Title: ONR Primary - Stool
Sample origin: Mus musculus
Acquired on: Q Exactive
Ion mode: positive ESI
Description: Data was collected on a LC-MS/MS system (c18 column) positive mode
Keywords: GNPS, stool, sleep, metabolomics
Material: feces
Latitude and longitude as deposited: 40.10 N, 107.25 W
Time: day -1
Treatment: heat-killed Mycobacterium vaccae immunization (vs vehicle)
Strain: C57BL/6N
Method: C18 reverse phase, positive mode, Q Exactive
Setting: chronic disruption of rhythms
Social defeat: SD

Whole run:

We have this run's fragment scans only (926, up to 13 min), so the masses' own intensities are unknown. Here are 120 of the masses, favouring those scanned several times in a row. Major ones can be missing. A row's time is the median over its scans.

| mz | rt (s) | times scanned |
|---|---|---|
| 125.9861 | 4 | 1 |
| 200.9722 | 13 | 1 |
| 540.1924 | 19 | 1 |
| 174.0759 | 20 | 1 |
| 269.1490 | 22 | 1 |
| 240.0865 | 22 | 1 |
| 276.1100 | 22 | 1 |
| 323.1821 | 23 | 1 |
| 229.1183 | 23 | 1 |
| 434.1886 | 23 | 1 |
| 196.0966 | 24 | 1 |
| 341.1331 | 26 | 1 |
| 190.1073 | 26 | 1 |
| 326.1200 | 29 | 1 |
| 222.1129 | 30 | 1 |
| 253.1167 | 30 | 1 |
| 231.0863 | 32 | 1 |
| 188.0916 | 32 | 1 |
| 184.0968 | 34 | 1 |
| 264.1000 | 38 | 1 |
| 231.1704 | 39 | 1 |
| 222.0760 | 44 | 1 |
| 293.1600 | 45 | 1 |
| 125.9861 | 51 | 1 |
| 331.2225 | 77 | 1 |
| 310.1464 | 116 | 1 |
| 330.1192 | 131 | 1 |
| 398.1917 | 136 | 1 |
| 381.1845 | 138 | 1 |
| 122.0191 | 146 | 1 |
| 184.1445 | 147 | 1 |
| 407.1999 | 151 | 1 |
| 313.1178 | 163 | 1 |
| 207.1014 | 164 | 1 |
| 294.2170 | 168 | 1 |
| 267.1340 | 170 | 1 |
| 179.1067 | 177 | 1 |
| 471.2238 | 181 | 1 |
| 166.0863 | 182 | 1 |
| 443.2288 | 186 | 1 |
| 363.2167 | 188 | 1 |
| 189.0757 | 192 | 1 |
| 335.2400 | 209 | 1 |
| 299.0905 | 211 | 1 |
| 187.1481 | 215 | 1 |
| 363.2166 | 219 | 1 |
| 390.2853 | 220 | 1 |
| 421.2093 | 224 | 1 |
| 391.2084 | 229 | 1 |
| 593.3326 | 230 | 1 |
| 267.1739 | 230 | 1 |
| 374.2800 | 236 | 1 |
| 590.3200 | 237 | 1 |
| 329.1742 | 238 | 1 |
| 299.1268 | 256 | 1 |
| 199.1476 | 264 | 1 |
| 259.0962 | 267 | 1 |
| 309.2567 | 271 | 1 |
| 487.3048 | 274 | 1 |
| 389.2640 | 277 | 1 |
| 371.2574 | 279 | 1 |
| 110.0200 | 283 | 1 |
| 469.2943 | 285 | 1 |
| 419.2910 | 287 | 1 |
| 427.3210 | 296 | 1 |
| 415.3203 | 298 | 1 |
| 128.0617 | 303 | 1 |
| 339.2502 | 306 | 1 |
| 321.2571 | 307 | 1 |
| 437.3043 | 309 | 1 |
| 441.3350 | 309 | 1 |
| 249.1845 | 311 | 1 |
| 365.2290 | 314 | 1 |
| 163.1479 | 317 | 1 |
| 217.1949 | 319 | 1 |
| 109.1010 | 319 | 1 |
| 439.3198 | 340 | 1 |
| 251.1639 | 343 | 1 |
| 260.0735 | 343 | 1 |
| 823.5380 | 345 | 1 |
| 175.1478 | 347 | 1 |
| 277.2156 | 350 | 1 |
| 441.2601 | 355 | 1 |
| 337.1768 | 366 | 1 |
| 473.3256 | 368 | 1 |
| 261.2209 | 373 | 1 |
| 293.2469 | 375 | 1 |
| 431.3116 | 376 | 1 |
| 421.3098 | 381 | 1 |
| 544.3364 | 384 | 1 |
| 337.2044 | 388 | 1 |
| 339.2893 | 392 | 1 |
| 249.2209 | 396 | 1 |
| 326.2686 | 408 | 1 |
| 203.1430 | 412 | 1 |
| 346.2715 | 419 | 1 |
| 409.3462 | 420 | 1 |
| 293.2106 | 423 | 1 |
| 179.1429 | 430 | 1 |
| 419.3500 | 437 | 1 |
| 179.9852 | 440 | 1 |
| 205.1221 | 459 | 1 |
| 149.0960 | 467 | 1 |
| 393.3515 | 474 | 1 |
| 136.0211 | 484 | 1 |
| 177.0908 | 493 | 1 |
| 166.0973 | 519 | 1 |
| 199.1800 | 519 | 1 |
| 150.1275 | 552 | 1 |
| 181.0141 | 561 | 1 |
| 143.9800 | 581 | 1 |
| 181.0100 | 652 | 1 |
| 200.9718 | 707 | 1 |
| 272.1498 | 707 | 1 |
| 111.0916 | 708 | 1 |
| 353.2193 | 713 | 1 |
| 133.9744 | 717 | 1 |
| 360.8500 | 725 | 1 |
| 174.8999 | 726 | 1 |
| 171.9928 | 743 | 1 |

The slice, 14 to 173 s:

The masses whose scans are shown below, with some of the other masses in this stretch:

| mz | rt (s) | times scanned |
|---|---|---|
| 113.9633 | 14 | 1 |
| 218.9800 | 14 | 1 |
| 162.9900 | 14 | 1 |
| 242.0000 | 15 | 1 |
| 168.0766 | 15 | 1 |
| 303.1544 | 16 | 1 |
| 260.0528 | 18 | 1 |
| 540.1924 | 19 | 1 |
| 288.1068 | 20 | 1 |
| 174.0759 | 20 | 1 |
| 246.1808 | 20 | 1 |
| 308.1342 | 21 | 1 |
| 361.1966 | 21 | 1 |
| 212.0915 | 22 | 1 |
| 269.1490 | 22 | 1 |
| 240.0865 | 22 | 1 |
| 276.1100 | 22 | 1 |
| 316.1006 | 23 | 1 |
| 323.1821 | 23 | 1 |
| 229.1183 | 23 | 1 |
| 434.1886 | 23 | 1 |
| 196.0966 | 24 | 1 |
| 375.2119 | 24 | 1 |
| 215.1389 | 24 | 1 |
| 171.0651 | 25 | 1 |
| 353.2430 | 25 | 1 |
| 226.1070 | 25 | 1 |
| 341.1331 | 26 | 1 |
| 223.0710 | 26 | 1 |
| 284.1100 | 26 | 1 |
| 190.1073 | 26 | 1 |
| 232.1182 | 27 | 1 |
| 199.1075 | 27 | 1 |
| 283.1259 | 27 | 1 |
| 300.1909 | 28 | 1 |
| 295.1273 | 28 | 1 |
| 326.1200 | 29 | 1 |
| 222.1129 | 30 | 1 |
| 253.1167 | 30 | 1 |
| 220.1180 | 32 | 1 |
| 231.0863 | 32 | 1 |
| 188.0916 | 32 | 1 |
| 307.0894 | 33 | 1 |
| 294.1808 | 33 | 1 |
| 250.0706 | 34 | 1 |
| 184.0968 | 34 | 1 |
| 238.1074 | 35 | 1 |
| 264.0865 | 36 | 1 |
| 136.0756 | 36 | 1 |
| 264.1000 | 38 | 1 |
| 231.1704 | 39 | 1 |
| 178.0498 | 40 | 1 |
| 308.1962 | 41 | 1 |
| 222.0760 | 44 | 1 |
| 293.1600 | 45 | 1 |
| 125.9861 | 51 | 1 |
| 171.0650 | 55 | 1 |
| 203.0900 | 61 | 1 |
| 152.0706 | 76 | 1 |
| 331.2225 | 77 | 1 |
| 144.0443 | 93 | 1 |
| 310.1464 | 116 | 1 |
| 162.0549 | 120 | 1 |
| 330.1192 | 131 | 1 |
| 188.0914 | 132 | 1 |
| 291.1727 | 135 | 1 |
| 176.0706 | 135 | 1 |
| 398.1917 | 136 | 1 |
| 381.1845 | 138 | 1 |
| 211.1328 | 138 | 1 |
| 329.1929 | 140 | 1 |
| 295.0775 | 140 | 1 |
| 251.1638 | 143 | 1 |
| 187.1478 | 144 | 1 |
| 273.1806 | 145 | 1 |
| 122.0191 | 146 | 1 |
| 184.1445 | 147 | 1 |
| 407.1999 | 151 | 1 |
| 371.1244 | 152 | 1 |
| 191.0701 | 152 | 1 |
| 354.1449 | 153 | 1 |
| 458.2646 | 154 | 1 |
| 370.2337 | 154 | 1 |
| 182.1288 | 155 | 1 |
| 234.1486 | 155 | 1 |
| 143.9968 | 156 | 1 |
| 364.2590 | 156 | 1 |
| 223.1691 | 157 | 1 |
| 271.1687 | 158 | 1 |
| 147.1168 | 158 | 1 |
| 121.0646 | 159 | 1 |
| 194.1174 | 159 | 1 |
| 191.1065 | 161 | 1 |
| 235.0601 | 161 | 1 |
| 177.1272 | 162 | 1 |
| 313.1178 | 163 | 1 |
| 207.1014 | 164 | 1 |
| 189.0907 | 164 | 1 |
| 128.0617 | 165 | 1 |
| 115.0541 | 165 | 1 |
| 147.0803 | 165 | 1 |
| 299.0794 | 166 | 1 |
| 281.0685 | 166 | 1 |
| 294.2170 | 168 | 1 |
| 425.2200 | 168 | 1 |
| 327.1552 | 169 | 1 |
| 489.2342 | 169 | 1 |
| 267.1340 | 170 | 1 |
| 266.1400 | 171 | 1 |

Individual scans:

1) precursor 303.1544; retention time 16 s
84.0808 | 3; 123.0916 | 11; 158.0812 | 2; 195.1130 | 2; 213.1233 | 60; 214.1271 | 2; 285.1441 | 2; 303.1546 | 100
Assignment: Ion C13H23N2O6+, likely [M+H]+ of C13H22N2O6; structure open.
Possible structures for C13H22N2O6 [M+H]+ (probability): Palythinol, COC1=C(NC(C)CO)CC(O)(CO)CC1=NCC(=O)O: 16%; COC1=C(NCCO)CC(O)(CO)CC1=[N+](C)CC(=O)[O-]: 6%; something else: 78%
Peak formulas, by exact mass: 303.1546 C13H23N2O6+ precursor; 213.1233 C10H17N2O3+; 123.0916 C7H11N2+; 84.0808 C5H10N+

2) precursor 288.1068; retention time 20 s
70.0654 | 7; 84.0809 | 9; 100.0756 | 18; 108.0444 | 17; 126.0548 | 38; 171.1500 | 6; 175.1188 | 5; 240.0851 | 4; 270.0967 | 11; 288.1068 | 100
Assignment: Formula C12H17NO7 ([M+H]+), rings plus double bonds: 5. No structure assigned.
Peak formulas, by exact mass: 288.1068 C12H18NO7+ precursor; 270.0967 C12H16NO6+; 126.0548 C6H8NO2+; 108.0444 C6H6NO+; 100.0756 C5H10NO+; 84.0809 C5H10N+; 70.0654 C4H8N+

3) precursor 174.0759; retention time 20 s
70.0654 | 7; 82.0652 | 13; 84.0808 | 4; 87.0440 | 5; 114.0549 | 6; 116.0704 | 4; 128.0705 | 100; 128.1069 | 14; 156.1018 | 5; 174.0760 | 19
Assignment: Ion C7H12NO4+, likely [M+H]+ of C7H11NO4; structure open. Class: Carboxylic acids and derivatives.
Possible structures for C7H11NO4 [M+H]+ (probability): 2,6-Piperidinedicarboxylic acid, O=C(O)C1CCCC(C(=O)O)N1: 14%; something else: 86%
Peak formulas, by exact mass: 174.0760 C7H12NO4+ precursor; 128.0705 C6H10NO2+; 116.0704 C5H10NO2+; 114.0549 C5H8NO2+; 87.0440 C4H7O2+; 82.0652 C5H8N+; 70.0654 C4H8N+

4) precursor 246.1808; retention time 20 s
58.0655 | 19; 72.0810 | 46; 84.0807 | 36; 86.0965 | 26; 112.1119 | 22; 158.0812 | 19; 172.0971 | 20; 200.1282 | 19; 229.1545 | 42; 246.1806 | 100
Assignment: Ion C11H24N3O3+, likely [M+H]+ of C11H23N3O3; structure open.
Possible structures for C11H23N3O3 [M+H]+ (probability): N8-succinylspermidine, NCCCNCCCCNC(=O)CCC(=O)O: 45%; something else: 55%
Peak formulas, by exact mass: 246.1806 C11H24N3O3+ precursor; 229.1545 C11H21N2O3+; 200.1282 C10H18NO3+; 172.0971 C8H14NO3+; 158.0812 C7H12NO3+; 112.1119 C7H14N+; 86.0965 C5H12N+; 84.0807 C5H10N+; 72.0810 C4H10N+; 58.0655 C3H8N+

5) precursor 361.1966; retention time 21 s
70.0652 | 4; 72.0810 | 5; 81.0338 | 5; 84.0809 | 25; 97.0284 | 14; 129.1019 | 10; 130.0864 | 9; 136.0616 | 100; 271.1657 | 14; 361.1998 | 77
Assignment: Fragments with one fitting formula: 136.0616 C5H6N5+, 130.0864 C6H12NO2+, 129.1019 C6H13N2O+, 97.0284 C5H5O2+, 84.0809 C5H10N+, 81.0338 C5H5O+.

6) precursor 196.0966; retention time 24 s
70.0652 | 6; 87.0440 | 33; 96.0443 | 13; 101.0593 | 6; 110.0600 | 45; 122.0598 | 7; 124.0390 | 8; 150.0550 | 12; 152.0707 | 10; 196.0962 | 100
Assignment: Composition C10H14NO3+; not identified further.
Peak formulas, by exact mass: 196.0962 C10H14NO3+ precursor; 152.0707 C8H10NO2+; 150.0550 C8H8NO2+; 124.0390 C6H6NO2+; 122.0598 C7H8NO+; 110.0600 C6H8NO+; 101.0593 C5H9O2+; 96.0443 C5H6NO+; 87.0440 C4H7O2+; 70.0652 C4H8N+

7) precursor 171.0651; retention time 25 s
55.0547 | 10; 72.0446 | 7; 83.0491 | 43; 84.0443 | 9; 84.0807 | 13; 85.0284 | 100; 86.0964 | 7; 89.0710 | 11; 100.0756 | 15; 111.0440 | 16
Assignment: Neutral losses: C2H4O2 to 111.0440. Fragments with one fitting formula: 111.0440 C6H7O2+, 89.0710 C3H9N2O+, 85.0284 C4H5O2+, 83.0491 C5H7O+, 55.0547 C4H7+.

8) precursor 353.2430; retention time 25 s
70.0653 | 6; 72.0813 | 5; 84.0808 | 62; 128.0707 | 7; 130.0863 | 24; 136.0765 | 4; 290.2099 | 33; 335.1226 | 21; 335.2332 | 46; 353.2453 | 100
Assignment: Composition C19H33N2O4+; not identified further.
Possible structures for C19H32N2O4 [M+H]+ (probability): CC(C)CC(=NCCCCC(N)C(=O)O)C1=C(O)CC(C)(C)CC1=O: 35%; something else: 65%
Peak formulas, by exact mass: 353.2453 C19H33N2O4+ precursor; 335.2332 C19H31N2O3+; 136.0765 C8H10NO+; 130.0863 C6H12NO2+; 128.0707 C6H10NO2+; 84.0808 C5H10N+; 72.0813 C4H10N+; 70.0653 C4H8N+

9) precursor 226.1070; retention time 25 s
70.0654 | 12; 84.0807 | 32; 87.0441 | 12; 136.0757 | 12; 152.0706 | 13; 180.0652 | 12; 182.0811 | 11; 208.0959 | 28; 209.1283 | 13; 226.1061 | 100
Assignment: Best ion formula, uncertain: C11H16NO4+.
Peak formulas, by exact mass: 226.1061 C11H16NO4+ precursor; 208.0959 C11H14NO3+; 182.0811 C9H12NO3+; 180.0652 C9H10NO3+; 152.0706 C8H10NO2+; 136.0757 C8H10NO+; 87.0441 C4H7O2+; 84.0807 C5H10N+; 70.0654 C4H8N+

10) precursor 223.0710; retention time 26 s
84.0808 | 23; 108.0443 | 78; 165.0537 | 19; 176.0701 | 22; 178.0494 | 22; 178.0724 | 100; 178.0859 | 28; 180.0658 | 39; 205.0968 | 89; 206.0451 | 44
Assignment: Best ion formula, uncertain: C10H11N2O4+. Another ion of the same compound would help confirm this.

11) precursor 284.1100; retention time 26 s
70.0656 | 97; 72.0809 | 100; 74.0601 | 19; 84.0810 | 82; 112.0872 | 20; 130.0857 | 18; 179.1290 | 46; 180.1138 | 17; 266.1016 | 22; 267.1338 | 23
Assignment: Fragments with one fitting formula: 84.0810 C5H10N+, 74.0601 C3H8NO+, 72.0809 C4H10N+, 70.0656 C4H8N+. Formula candidates: C17H18NOS+, score 0.47; C11H19NNaO6+, score 0.19.

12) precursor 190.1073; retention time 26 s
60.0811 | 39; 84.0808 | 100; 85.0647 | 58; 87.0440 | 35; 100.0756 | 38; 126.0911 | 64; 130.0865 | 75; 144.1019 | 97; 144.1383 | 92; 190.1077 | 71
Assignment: Composition C8H16NO4+; not identified further.
Peak formulas, by exact mass: 190.1077 C8H16NO4+ precursor; 144.1019 C7H14NO2+; 130.0865 C6H12NO2+; 126.0911 C7H12NO+; 100.0756 C5H10NO+; 87.0440 C4H7O2+; 85.0647 C5H9O+; 84.0808 C5H10N+; 60.0811 C3H10N+

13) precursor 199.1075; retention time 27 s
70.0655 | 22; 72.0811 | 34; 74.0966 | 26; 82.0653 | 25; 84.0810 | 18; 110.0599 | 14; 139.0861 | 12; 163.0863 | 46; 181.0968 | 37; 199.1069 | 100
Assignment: Composition C9H15N2O3+; not identified further.
Peak formulas, by exact mass: 199.1069 C9H15N2O3+ precursor; 181.0968 C9H13N2O2+; 163.0863 C9H11N2O+; 139.0861 C7H11N2O+; 110.0599 C6H8NO+; 84.0810 C5H10N+; 82.0653 C5H8N+; 74.0966 C4H12N+; 72.0811 C4H10N+; 70.0655 C4H8N+

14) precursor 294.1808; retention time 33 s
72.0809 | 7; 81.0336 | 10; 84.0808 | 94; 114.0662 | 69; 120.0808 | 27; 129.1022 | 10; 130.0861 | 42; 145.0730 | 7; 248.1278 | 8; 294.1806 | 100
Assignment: Best ion formula, uncertain: C15H24N3O3+. Class: Carboxylic acids and derivatives.
Peak formulas, by exact mass: 294.1806 C15H24N3O3+ precursor; 248.1278 C14H18NO3+; 130.0861 C6H12NO2+; 129.1022 C6H13N2O+; 120.0808 C8H10N+; 114.0662 C4H8N3O+; 84.0808 C5H10N+; 81.0336 C5H5O+; 72.0809 C4H10N+

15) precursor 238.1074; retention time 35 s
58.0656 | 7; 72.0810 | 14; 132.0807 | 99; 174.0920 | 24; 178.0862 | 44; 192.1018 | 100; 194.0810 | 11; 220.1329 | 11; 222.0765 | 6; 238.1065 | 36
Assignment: Ion C12H16NO4+, likely [M+H]+ of C12H15NO4; structure open.
Possible structures for C12H15NO4 [M+H]+ (probability): 2-(2-carboxyethylamino)-3-phenylpropanoic acid, O=C(O)CCNC(Cc1ccccc1)C(=O)O (in silico): 22%; something else: 78%
Peak formulas, by exact mass: 238.1065 C12H16NO4+ precursor; 222.0765 C11H12NO4+; 194.0810 C10H12NO3+; 192.1018 C11H14NO2+; 178.0862 C10H12NO2+; 174.0920 C11H12NO+; 132.0807 C9H10N+; 72.0810 C4H10N+; 58.0656 C3H8N+

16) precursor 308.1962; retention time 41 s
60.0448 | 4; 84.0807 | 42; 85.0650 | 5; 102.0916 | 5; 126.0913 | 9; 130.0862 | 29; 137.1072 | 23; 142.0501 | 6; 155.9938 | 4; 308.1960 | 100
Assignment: Composition C16H26N3O3+; not identified further.
Possible structures for C16H25N3O3 [M+H]+ (probability): CC(=O)NC(CCCCn1c(C)nc2c1CCCC2)C(=O)O (in silico): 9%; CC(=O)NC(CCCCn1ccnc1C1CCCC1)C(=O)O (in silico): 4%; something else: 87%
Peak formulas, by exact mass: 308.1960 C16H26N3O3+ precursor; 142.0501 C6H8NO3+; 137.1072 C8H13N2+; 130.0862 C6H12NO2+; 126.0913 C7H12NO+; 102.0916 C5H12NO+; 85.0650 C5H9O+; 84.0807 C5H10N+; 60.0448 C2H6NO+

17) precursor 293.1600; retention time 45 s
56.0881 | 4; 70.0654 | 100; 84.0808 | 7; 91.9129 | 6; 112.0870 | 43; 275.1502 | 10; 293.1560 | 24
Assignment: Ion C14H21N4O3+, likely [M+H]+ of C14H20N4O3; structure open.
Peak formulas, by exact mass: 275.1502 C14H19N4O2+; 112.0870 C5H10N3+; 84.0808 C5H10N+; 70.0654 C4H8N+

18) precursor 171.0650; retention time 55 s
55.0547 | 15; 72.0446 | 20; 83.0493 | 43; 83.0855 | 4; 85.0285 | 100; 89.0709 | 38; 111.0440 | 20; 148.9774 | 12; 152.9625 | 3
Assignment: Composition C8H11O4+; not identified further.
Peak formulas, by exact mass: 111.0440 C6H7O2+; 85.0285 C4H5O2+; 83.0855 C6H11+; 83.0493 C5H7O+; 55.0547 C4H7+

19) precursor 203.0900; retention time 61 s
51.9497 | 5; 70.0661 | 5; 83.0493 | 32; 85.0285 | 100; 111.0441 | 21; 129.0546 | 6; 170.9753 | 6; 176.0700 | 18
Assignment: Composition C9H15O5+; not identified further.
Peak formulas, by exact mass: 129.0546 C6H9O3+; 111.0441 C6H7O2+; 85.0285 C4H5O2+; 83.0493 C5H7O+

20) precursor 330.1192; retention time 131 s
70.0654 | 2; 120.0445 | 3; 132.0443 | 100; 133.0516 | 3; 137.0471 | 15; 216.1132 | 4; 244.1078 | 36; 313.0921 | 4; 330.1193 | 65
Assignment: Ion C15H16N5O4+; neutral C15H15N5O4, RDBE 11; structure open.
Peak formulas, by exact mass: 330.1193 C15H16N5O4+ precursor; 244.1078 C13H14N3O2+; 216.1132 C12H14N3O+; 137.0471 C7H7NO2+•; 132.0443 C8H6NO+

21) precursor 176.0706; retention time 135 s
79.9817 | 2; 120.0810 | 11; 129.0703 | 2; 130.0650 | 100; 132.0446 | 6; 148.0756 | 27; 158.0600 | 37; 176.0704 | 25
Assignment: Ion C10H10NO2+, likely [M+H]+ of C10H9NO2; structure open.
Peak formulas, by exact mass: 176.0704 C10H10NO2+ precursor; 158.0600 C10H8NO+; 148.0756 C9H10NO+; 132.0446 C8H6NO+; 130.0650 C9H8N+; 120.0810 C8H10N+

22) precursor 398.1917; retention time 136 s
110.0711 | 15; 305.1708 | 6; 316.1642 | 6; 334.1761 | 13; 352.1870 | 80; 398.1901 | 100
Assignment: C18H28N3O7+ fits the precursor's mass; [M+H]+ of C18H27N3O7. Structure not assigned.
Peak formulas, by exact mass: 398.1901 C18H28N3O7+ precursor; 352.1870 C17H26N3O5+; 334.1761 C17H24N3O4+; 305.1708 C13H25N2O6+; 110.0711 C5H8N3+

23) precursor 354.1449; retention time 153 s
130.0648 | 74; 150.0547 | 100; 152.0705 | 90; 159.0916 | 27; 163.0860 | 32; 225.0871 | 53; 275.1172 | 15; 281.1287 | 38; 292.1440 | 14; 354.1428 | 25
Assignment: Ion C19H20N3O4+, likely [M+H]+ of C19H19N3O4; structure open.
Possible structures for C19H19N3O4 [M+H]+ (probability): Cc1ncc(CO)c(C2NC(C(=O)O)Cc3c2[nH]c2ccccc32)c1O: 46%; Cc1ncc(CO)c(C=NC(Cc2c[nH]c3ccccc23)C(=O)O)c1O: 9%; O=C(O)C1=CC(=CC=NC(Cc2c[nH]c3ccccc23)C(=O)O)CCN1: 3%; something else: 42%
Peak formulas, by exact mass: 354.1428 C19H20N3O4+ precursor; 292.1440 C18H18N3O+; 281.1287 C17H17N2O2+; 275.1172 C18H15N2O+; 225.0871 C10H13N2O4+; 163.0860 C9H11N2O+; 159.0916 C10H11N2+; 152.0705 C8H10NO2+; 150.0547 C8H8NO2+; 130.0648 C9H8N+

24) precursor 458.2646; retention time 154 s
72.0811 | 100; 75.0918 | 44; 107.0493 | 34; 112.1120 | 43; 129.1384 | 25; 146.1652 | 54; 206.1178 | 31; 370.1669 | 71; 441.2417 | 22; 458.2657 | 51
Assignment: Ion C25H36N3O5+, likely [M+H]+ of C25H35N3O5; structure open. This scan alone may not settle the call.
Possible structures for C25H35N3O5 [M+H]+ (probability): NCCCCN(CCCNC(=O)CCc1ccc(O)cc1)C(=O)CCc1ccc(O)c(O)c1 (in silico): 9%; NCCCCN(CCCNC(=O)CCc1ccc(O)c(O)c1)C(=O)CCc1ccc(O)cc1 (in silico): 5%; something else: 86%
Peak formulas, by exact mass: 458.2657 C25H36N3O5+ precursor; 206.1178 C12H16NO2+; 146.1652 C7H20N3+; 129.1384 C7H17N2+; 112.1120 C7H14N+; 107.0493 C7H7O+; 75.0918 C3H11N2+; 72.0811 C4H10N+

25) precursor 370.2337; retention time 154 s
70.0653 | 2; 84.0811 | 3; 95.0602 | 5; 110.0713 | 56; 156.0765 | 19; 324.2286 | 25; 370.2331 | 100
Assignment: Best ion formula, uncertain: C18H32N3O5+.
Peak formulas, by exact mass: 370.2331 C18H32N3O5+ precursor; 324.2286 C17H30N3O3+; 156.0765 C6H10N3O2+; 110.0713 C5H8N3+; 95.0602 C5H7N2+; 84.0811 C5H10N+; 70.0653 C4H8N+

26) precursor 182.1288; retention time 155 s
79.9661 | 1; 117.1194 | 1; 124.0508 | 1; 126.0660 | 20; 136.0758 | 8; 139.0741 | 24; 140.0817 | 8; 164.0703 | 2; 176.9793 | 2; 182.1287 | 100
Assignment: Ion C9H16N3O+, likely [M+H]+ of C9H15N3O; structure open.
Peak formulas, by exact mass: 182.1287 C9H16N3O+ precursor; 140.0817 C6H10N3O+; 139.0741 C6H9N3O+•; 136.0758 C8H10NO+; 126.0660 C5H8N3O+; 124.0508 C5H6N3O+

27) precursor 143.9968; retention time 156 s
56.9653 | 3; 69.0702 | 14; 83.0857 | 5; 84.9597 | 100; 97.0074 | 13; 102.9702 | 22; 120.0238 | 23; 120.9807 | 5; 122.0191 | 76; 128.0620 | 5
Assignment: Likely inorganic or metal-containing ion. This scan alone may not settle the call.

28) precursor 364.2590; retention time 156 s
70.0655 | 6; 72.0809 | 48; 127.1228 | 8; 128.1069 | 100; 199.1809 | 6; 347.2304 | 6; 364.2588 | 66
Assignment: Composition C20H34N3O3+; not identified further.
Peak formulas, by exact mass: 364.2588 C20H34N3O3+ precursor; 199.1809 C11H23N2O+; 128.1069 C7H14NO+; 127.1228 C7H15N2+; 72.0809 C4H10N+; 70.0655 C4H8N+

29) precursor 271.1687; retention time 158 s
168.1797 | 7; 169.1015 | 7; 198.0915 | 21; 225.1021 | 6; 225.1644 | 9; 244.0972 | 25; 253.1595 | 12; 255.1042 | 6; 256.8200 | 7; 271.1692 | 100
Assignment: Best ion formula, uncertain: C18H23O2+.

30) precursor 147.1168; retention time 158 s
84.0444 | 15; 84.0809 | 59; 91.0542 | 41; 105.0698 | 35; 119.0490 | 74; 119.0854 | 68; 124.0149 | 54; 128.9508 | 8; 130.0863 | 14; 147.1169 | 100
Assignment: Neutral losses: C2H4 to 119.0854, C3H6 to 105.0698, C4H8 to 91.0542. Fragments with one fitting formula: 119.0854 C9H11+, 105.0698 C8H9+, 91.0542 C7H7+.

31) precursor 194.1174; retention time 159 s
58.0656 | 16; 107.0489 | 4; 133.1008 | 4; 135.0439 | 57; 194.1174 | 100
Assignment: [M]+ of C11H16NO2; a weak lead is (4-carboxyphenyl)methyl-trimethylazanium, C[N+](C)(C)Cc1ccc(C(=O)O)cc1 or something close to it.
Possible structures for C11H16NO2 [M]+ (probability): (4-carboxyphenyl)methyl-trimethylazanium, C[N+](C)(C)Cc1ccc(C(=O)O)cc1: 35%; (3-carboxyphenyl)methyl-trimethylazanium, C[N+](C)(C)Cc1cccc(C(=O)O)c1: 6%; something else: 59%
Peak formulas, by exact mass: 194.1174 C11H16NO2+ precursor; 135.0439 C8H7O2+; 133.1008 C10H13+; 107.0489 C7H7O+; 58.0656 C3H8N+

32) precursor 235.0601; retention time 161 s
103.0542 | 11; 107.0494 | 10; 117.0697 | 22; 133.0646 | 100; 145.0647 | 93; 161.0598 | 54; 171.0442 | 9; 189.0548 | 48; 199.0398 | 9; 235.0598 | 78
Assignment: Ion C12H11O5+, likely [M+H]+ of C12H10O5; structure open.
Peak formulas, by exact mass: 235.0598 C12H11O5+ precursor; 199.0398 C12H7O3+; 189.0548 C11H9O3+; 171.0442 C11H7O2+; 161.0598 C10H9O2+; 145.0647 C10H9O+; 133.0646 C9H9O+; 117.0697 C9H9+; 107.0494 C7H7O+; 103.0542 C8H7+

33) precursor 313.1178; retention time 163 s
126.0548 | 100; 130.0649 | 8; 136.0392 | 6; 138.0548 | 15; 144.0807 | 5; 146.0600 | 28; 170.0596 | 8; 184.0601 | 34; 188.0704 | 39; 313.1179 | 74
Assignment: Tentatively Calipyridone C, Cc1cc(O)cc(=O)n1C(Cc1c[nH]c2ccccc12)C(=O)O (C17H16N2O4, [M+H]+).
Possible structures for C17H16N2O4 [M+H]+ (probability): Calipyridone C, Cc1cc(O)cc(=O)n1C(Cc1c[nH]c2ccccc12)C(=O)O: 53%; something else: 47%
Peak formulas, by exact mass: 313.1179 C17H17N2O4+ precursor; 188.0704 C11H10NO2+; 184.0601 C8H10NO4+; 170.0596 C11H8NO+; 146.0600 C9H8NO+; 144.0807 C10H10N+; 138.0548 C7H8NO2+; 136.0392 C7H6NO2+; 130.0649 C9H8N+; 126.0548 C6H8NO2+

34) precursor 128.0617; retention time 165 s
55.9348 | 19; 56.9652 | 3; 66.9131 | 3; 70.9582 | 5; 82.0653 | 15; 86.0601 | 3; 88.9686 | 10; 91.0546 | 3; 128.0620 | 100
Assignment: Likely inorganic or metal-containing ion. This scan alone may not settle the call.

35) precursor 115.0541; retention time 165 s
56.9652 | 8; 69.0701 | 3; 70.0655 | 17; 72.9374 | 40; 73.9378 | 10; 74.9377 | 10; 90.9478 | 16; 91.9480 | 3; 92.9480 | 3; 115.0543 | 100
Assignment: No confident match or formula.

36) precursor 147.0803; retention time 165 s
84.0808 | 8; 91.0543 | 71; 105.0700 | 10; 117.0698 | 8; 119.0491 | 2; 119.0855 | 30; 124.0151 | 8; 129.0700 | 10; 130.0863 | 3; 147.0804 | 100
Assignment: Neutral losses: H2O to 129.0700, CO to 119.0855, CH2O to 117.0698, C2H2O to 105.0700. Fragments with one fitting formula: 129.0700 C10H9+, 119.0855 C9H11+, 117.0698 C9H9+, 105.0700 C8H9+, 91.0543 C7H7+, 84.0808 C5H10N+.

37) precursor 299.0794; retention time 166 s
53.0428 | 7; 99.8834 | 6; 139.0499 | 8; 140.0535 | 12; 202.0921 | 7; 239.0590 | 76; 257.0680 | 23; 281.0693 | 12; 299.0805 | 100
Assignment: Likely metal adduct ion.

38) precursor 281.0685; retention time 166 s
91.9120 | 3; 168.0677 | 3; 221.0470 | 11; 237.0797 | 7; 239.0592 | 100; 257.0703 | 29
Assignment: Neutral losses: C2H2O to 239.0592, C2H4O2 to 221.0470. Formula candidates: C9H20ClNaO4P+, score 0.55; C10H17O7S+, score 0.24. The first would be C9H20ClO4P as [M+Na]+. If C9H20ClNaO4P+: assigned ions: 257.0703 C9H19ClO4P+, 239.0592 C9H17ClO3P+.

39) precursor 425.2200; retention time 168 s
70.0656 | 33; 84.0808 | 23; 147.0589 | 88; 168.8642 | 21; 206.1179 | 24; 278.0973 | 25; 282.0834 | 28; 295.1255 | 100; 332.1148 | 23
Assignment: Fragments with one fitting formula: 84.0808 C5H10N+, 70.0656 C4H8N+.

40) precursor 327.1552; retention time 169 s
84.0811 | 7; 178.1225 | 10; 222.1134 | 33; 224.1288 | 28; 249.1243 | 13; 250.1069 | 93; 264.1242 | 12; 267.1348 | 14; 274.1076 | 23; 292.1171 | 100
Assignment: Best ion formula, uncertain: C15H23N2O6+.
Peak formulas, by exact mass: 292.1171 C15H18NO5+; 274.1076 C15H16NO4+; 267.1348 C13H19N2O4+; 250.1069 C13H16NO4+; 224.1288 C12H18NO3+; 222.1134 C12H16NO3+; 178.1225 C11H16NO+; 84.0811 C5H10N+

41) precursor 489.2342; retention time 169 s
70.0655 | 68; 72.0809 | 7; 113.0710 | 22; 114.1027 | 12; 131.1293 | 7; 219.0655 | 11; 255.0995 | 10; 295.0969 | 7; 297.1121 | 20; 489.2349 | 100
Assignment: Ion C24H33N4O7+, likely [M+H]+ of C24H32N4O7; structure open. This scan alone may not settle the call.
Peak formulas, by exact mass: 489.2349 C24H33N4O7+ precursor; 297.1121 C18H17O4+; 295.0969 C18H15O4+; 255.0995 C14H13N3O2+•; 131.1293 C5H15N4+; 114.1027 C5H12N3+; 113.0710 C5H9N2O+; 72.0809 C4H10N+; 70.0655 C4H8N+

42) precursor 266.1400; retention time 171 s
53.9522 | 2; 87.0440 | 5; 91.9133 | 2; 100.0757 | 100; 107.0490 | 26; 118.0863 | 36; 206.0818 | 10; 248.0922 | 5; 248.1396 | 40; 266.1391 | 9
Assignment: Fragments with one fitting formula: 118.0863 C5H12NO2+, 107.0490 C7H7O+, 100.0757 C5H10NO+, 87.0440 C4H7O2+.

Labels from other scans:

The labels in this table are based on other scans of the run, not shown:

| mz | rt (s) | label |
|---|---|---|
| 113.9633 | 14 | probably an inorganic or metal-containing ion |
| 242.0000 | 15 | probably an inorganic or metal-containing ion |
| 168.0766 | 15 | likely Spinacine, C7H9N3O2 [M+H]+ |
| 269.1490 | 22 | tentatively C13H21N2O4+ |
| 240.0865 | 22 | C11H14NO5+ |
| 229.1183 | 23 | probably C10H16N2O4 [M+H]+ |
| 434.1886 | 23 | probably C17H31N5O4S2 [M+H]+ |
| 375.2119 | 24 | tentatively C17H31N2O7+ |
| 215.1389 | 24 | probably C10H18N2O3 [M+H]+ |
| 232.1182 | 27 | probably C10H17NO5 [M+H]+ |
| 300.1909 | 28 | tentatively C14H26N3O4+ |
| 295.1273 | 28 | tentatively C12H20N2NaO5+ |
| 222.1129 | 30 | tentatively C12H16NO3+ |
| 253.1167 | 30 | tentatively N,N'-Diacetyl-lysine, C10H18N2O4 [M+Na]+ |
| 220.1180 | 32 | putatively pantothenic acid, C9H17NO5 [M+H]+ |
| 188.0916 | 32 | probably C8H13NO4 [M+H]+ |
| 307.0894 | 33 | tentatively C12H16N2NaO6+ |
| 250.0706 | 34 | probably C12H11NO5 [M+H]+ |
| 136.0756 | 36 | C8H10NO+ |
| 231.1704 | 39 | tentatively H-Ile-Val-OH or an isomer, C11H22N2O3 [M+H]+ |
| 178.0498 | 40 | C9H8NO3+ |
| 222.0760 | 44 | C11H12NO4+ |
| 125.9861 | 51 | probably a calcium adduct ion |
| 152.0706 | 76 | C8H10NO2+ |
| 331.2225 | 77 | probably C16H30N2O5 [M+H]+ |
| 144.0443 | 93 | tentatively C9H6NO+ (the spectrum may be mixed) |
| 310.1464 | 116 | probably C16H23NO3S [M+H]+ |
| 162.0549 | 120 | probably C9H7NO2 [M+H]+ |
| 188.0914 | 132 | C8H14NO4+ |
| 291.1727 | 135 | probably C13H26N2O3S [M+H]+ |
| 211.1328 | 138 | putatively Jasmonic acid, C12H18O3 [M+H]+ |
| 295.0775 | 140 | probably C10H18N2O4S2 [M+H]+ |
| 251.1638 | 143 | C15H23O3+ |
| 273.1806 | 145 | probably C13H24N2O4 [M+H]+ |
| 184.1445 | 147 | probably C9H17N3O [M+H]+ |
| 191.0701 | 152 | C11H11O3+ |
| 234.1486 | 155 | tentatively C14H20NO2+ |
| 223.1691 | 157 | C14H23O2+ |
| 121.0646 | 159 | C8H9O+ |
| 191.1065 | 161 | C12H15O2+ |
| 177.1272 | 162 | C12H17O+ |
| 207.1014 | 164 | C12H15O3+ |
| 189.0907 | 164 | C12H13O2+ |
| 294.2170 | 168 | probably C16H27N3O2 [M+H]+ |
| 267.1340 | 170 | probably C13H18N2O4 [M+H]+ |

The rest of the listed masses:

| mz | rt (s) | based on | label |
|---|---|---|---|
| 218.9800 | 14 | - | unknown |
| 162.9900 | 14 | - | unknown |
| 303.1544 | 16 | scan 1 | probably C13H22N2O6 [M+H]+ |
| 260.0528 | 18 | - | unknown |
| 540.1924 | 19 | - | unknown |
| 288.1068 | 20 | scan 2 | probably C12H17NO7 [M+H]+ |
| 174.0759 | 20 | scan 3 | probably C7H11NO4 [M+H]+ |
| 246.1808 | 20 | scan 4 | probably C11H23N3O3 [M+H]+ |
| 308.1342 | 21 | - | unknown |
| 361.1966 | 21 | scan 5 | unknown |
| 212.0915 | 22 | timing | probably [M+H-NH3]+ of the molecule that gives 229.1183 (C10H16N2O4) |
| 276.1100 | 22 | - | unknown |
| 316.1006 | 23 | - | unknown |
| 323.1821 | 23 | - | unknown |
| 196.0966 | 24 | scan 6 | C10H14NO3+ |
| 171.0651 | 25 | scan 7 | unknown |
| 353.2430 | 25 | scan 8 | C19H33N2O4+ |
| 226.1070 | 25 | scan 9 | tentatively C11H16NO4+ |
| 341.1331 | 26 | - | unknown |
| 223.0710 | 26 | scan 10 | tentatively C10H11N2O4+ |
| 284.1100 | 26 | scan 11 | unknown |
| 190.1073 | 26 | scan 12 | C8H16NO4+ |
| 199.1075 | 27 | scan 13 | C9H15N2O3+ |
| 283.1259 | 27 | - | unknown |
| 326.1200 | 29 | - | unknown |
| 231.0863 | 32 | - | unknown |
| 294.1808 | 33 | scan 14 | tentatively C15H24N3O3+ |
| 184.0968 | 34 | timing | probably [M+H-2H2O]+ of the molecule that gives 220.1180 (putatively pantothenic acid) |
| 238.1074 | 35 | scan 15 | probably C12H15NO4 [M+H]+ |
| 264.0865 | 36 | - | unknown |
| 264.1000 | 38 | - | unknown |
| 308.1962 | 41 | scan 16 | C16H26N3O3+ |
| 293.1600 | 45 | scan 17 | probably C14H20N4O3 [M+H]+ |
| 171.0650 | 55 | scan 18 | C8H11O4+ |
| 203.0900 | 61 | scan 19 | C9H15O5+ |
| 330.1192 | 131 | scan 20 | C15H16N5O4+ |
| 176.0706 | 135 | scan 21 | probably C10H9NO2 [M+H]+ |
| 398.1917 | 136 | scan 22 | probably C18H27N3O7 [M+H]+ |
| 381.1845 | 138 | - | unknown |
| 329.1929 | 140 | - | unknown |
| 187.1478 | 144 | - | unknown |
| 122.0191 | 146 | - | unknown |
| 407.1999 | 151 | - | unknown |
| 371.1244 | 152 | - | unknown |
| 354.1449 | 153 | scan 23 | probably C19H19N3O4 [M+H]+ |
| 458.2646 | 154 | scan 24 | probably C25H35N3O5 [M+H]+ |
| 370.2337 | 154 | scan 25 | tentatively C18H32N3O5+ |
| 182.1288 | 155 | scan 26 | probably C9H15N3O [M+H]+ |
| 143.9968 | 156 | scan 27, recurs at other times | probably an inorganic or metal-containing ion (perhaps background, or a peak's tail) |
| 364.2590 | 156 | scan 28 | C20H34N3O3+ |
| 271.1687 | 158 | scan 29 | tentatively C18H23O2+ |
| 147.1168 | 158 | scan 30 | unknown |
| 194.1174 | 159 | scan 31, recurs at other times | tentatively (4-carboxyphenyl)methyl-trimethylazanium or an isomer, C11H16NO2 [M]+, usually a lab contaminant (perhaps background, or a peak's tail) |
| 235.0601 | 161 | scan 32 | probably C12H10O5 [M+H]+ |
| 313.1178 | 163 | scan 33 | tentatively Calipyridone C, C17H16N2O4 [M+H]+ |
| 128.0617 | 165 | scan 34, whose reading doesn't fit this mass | unknown |
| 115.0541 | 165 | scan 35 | unknown |
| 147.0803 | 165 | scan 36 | unknown |
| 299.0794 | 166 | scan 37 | probably a metal adduct ion |
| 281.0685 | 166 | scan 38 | unknown |
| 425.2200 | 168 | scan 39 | unknown |
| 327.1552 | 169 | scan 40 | tentatively C15H23N2O6+ |
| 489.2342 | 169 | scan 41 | probably C24H32N4O7 [M+H]+ |
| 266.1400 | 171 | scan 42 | unknown |

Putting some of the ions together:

- At 23 s, 2 masses probably come from one molecule, C10H16N2O4: 229.1183 [M+H]+ and 212.0915 [M+H-NH3]+.
- At 32 s, 2 masses probably come from one molecule, putatively pantothenic acid (C9H17NO5): 220.1180 [M+H]+ and 184.0968 [M+H-2H2O]+.